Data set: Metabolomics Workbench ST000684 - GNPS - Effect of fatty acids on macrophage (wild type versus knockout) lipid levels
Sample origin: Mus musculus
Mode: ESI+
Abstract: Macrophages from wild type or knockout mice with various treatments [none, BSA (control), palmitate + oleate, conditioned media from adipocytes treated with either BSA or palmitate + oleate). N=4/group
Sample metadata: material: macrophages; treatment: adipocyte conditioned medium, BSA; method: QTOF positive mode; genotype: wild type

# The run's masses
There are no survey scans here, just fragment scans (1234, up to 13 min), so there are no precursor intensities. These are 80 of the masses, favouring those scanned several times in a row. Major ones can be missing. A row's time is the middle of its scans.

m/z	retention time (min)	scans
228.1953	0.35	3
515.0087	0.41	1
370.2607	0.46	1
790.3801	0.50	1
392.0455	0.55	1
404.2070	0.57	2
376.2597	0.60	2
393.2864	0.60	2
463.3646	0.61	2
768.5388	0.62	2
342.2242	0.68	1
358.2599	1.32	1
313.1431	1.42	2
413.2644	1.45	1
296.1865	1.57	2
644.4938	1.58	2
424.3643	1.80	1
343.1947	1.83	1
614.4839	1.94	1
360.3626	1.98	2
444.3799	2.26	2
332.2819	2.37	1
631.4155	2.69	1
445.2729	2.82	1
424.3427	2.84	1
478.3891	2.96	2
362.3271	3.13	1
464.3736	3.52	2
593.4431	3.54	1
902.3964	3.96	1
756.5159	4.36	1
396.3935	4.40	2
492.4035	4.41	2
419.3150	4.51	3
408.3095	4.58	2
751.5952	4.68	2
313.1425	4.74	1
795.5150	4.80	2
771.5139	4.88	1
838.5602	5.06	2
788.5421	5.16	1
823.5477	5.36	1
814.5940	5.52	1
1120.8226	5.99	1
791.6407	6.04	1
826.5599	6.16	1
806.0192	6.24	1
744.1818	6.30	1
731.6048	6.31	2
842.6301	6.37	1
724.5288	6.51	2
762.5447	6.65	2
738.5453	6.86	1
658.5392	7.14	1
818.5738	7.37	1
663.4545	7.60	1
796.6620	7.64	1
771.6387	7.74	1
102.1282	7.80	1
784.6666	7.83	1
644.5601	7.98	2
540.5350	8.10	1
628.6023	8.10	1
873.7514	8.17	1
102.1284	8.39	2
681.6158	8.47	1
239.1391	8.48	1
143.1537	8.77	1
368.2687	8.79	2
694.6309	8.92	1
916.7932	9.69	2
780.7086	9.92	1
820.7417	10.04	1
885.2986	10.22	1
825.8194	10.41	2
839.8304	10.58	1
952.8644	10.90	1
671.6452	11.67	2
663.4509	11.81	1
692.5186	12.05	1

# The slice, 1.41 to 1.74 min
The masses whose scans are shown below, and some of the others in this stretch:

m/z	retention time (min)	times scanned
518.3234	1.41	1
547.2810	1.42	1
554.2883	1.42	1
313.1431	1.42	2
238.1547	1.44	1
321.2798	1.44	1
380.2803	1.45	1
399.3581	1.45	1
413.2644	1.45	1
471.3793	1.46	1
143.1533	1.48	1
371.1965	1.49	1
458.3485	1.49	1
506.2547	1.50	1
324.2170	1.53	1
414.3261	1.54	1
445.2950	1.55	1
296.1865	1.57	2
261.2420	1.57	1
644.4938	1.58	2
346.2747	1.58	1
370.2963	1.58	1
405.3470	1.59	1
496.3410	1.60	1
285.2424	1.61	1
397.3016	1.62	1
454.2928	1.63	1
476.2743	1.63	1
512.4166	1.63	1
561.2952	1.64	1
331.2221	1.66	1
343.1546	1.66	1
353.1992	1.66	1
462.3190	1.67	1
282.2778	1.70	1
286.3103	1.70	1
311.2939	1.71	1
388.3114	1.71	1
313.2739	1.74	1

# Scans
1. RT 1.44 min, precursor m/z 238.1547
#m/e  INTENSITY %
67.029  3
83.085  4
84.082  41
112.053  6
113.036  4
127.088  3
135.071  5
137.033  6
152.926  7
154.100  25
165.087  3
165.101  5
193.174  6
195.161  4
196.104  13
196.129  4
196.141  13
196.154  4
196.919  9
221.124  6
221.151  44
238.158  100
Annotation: Fragments with one fitting formula: 84.082 C5H10N+, 83.085 C6H11+, 67.029 C3H3N2+. Commonly read as 84.082 (lysine or pipecolate immonium), though other structures fit. No confident formula. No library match.

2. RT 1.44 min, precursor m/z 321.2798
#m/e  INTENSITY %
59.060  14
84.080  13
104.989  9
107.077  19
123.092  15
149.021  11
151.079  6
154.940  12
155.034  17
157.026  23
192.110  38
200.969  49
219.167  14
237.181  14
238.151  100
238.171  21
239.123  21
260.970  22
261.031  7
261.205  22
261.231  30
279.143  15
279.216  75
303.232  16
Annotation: Fragments with one fitting formula: 84.080 C5H10N+, 59.060 C2H7N2+. No confident formula. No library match.

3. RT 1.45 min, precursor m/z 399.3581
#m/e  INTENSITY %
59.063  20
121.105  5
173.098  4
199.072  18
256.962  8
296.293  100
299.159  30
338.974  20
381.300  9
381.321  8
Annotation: Ion C23H47N2O3+, likely [M+H]+ of C23H46N2O3; structure open. Class: Carboxylic acids and derivatives.
Chance of each structure for C23H46N2O3 [M+H]+: pendecamaine, CCCCCCCCCCCCCCCC(=O)NCCC[N+](C)(C)CC(=O)[O-]: 47%; none of these: 53%
Assigned peaks: m/z 296.293 C19H38NO+

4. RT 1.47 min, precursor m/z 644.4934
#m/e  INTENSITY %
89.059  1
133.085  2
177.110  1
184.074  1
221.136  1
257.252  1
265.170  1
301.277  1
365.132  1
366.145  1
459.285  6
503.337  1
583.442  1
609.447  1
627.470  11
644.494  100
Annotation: Tentatively CCCCCCCCCCCCOCCOCCOCCOCCOCCOCCOCCOCCOCCOCCO or a related isomer (C32H66O11, [M+NH4]+). Class: Organooxygen compounds.
Assigned peaks: m/z 644.494 precursor; m/z 627.470 C32H67O11+ (loss of NH3); m/z 583.442 C30H63O10+ (loss of C2H7NO); m/z 133.085 C6H13O3+; m/z 89.059 C4H9O2+

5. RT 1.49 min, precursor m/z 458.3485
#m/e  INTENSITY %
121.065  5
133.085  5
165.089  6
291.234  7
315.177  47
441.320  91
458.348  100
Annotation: Ion C25H48NO6+, likely [M+NH4]+ of C25H44O6; structure open. Class: Benzene and substituted derivatives.
Chance of each structure for C25H44O6 [M+NH4]+: CCCCCCC(C)(C)c1ccc(OCCOCCOCCOCCOCCO)cc1: 50%; CCCCCCCCCc1ccc(OCCOCCOCCOCCOCCO)cc1: 6%; CCC(C)CCC(CC)c1ccc(OCCOCCOCCOCCOCCO)cc1: 4%; CCCCCC(C)(CC)c1ccc(OCCOCCOCCOCCOCCO)cc1: 4%; none of these: 36%
Assigned peaks: m/z 458.348 precursor; m/z 441.320 C25H45O6+ (loss of NH3); m/z 121.065 C8H9O+

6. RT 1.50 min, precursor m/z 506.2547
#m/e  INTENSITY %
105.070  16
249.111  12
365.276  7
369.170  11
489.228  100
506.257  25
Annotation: Best ion formula, uncertain: C30H36NO6+.
Assigned peaks: m/z 506.257 precursor; m/z 489.228 C30H33O6+ (loss of NH3); m/z 369.170 C22H25O5+; m/z 249.111 C14H17O4+; m/z 105.070 C8H9+

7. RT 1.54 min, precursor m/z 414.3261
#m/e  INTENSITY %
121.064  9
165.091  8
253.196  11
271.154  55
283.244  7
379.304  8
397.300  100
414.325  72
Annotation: Composition C23H44NO5+; not identified further.

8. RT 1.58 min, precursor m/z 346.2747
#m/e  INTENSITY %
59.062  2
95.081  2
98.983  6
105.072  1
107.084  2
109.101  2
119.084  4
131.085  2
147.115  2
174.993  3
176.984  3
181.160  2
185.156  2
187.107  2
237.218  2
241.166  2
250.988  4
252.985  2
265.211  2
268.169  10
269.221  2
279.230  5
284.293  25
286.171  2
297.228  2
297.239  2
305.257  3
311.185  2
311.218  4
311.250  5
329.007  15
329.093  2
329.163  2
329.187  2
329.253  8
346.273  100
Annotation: Best ion formula, uncertain: C22H36NO2+.

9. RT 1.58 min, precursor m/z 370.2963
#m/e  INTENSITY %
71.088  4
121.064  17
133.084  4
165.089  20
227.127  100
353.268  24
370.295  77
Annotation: Ion C21H40NO4+, likely [M+NH4]+ of C21H36O4; structure open.
Chance of each structure for C21H36O4 [M+NH4]+: CCCCCCC(C)(C)c1ccc(OCCOCCOCCO)cc1: 43%; 2-[2-[2-(4-nonylphenoxy)ethoxy]ethoxy]ethanol, CCCCCCCCCc1ccc(OCCOCCOCCO)cc1: 3%; none of these: 54%
Assigned peaks: m/z 370.295 precursor; m/z 353.268 C21H37O4+ (loss of NH3); m/z 227.127 C12H19O4+; m/z 121.064 C8H9O+

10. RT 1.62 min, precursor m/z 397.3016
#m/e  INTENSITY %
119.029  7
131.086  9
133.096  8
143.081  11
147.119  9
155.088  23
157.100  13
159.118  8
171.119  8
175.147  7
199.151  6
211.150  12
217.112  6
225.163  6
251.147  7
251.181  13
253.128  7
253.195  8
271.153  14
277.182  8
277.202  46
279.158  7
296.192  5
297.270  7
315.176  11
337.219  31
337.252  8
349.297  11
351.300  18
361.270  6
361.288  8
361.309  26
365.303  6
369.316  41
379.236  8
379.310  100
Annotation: Neutral losses: CH4S to 349.297. Fragments with one fitting formula: 159.118 C12H15+, 133.096 C5H13N2O2+, 131.086 C10H11+. No confident formula. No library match.

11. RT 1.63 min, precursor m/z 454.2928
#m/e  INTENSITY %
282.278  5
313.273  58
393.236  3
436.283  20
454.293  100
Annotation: [M+H]+ of LPE 16:0, C21H44NO7P (rule-based lipid annotation).
Assigned peaks: m/z 454.293 precursor; m/z 436.283 C21H43NO6P+ (loss of H2O); m/z 313.273 C19H37O3+; m/z 282.278 C18H36NO+

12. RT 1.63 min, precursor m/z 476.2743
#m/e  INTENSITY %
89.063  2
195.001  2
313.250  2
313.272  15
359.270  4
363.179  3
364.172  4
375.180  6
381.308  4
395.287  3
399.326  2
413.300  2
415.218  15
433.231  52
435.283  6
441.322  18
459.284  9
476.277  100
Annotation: Appears at about the same time as scan 11, and the two masses fit one molecule, C21H44NO7P, as [M+H]+ there and [M+Na]+ here. A weak lead: LPE 16:0, C21H44NO7P, [M+Na]+. A better scan would help confirm this.
Assigned peaks: m/z 476.277 precursor; m/z 433.231 C19H39NaO7P+ (loss of C2H5N); m/z 313.272 C19H37O3+; m/z 195.001 C3H9NaO6P+

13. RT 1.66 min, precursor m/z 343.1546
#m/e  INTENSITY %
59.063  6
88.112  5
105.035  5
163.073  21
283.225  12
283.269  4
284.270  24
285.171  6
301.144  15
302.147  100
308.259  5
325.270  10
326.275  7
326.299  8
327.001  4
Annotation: Neutral losses: C2H2O to 301.144. Fragments with one fitting formula: 88.112 C5H14N+. No confident formula. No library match.

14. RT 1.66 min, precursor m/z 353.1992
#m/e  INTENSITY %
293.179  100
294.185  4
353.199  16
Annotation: Neutral losses: C2H4O2 to 293.179. Formula candidates: C16H33O6S+ 0.11. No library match.

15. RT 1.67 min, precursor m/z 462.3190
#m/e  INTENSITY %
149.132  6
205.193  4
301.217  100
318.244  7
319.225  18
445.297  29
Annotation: Composition C27H44NO5+; not identified further.
Assigned peaks: m/z 445.297 C27H41O5+ (loss of NH3); m/z 319.225 C20H31O3+; m/z 318.244 C20H32NO2+; m/z 301.217 C20H29O2+; m/z 205.193 C15H25+; m/z 149.132 C11H17+

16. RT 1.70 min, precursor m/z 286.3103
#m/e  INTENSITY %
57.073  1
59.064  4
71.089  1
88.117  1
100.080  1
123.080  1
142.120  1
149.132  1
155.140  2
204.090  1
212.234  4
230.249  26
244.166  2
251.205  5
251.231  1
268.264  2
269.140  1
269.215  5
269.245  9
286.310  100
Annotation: Composition C18H40NO+; not identified further. A better scan would help confirm this.

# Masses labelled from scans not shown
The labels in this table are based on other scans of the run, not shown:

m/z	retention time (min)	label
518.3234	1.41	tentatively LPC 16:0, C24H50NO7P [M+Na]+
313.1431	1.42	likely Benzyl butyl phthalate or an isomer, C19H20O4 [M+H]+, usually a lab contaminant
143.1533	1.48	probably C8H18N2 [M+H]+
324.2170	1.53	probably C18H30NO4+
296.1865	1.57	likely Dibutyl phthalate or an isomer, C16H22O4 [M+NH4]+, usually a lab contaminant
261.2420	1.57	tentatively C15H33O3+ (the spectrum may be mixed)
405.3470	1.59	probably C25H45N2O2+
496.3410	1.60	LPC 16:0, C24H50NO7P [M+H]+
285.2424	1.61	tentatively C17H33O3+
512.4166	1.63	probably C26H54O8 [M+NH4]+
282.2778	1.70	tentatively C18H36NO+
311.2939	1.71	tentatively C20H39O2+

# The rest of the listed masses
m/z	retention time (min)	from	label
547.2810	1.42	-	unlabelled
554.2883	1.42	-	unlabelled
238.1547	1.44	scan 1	unlabelled
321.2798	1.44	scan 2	unlabelled
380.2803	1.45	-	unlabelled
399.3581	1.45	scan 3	probably C23H46N2O3 [M+H]+
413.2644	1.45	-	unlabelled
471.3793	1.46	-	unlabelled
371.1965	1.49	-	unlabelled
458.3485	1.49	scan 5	probably C25H44O6 [M+NH4]+
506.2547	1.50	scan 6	tentatively C30H36NO6+
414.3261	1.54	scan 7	probably C23H44NO5+
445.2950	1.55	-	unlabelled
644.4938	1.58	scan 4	tentatively CCCCCCCCCCCCOCCOCCOCCOCCOCCOCCOCCOCCOCCOCCO or an isomer, C32H66O11 [M+NH4]+, usually a lab contaminant
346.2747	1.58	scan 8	tentatively C22H36NO2+
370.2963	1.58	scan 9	probably C21H36O4 [M+NH4]+
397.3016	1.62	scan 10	unlabelled
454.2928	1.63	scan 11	LPE 16:0, C21H44NO7P [M+H]+
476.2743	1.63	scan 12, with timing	probably [M+Na]+ of the molecule that gives 454.2928 (LPE 16:0)
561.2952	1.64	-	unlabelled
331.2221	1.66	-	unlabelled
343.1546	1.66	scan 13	unlabelled
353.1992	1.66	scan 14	unlabelled
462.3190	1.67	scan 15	C27H44NO5+
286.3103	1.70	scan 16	probably C18H40NO+
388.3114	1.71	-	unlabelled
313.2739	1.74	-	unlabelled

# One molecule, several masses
- At 1.63 min, 2 masses probably come from one molecule, LPE 16:0 (C21H44NO7P): 454.2928 [M+H]+ and 476.2743 [M+Na]+.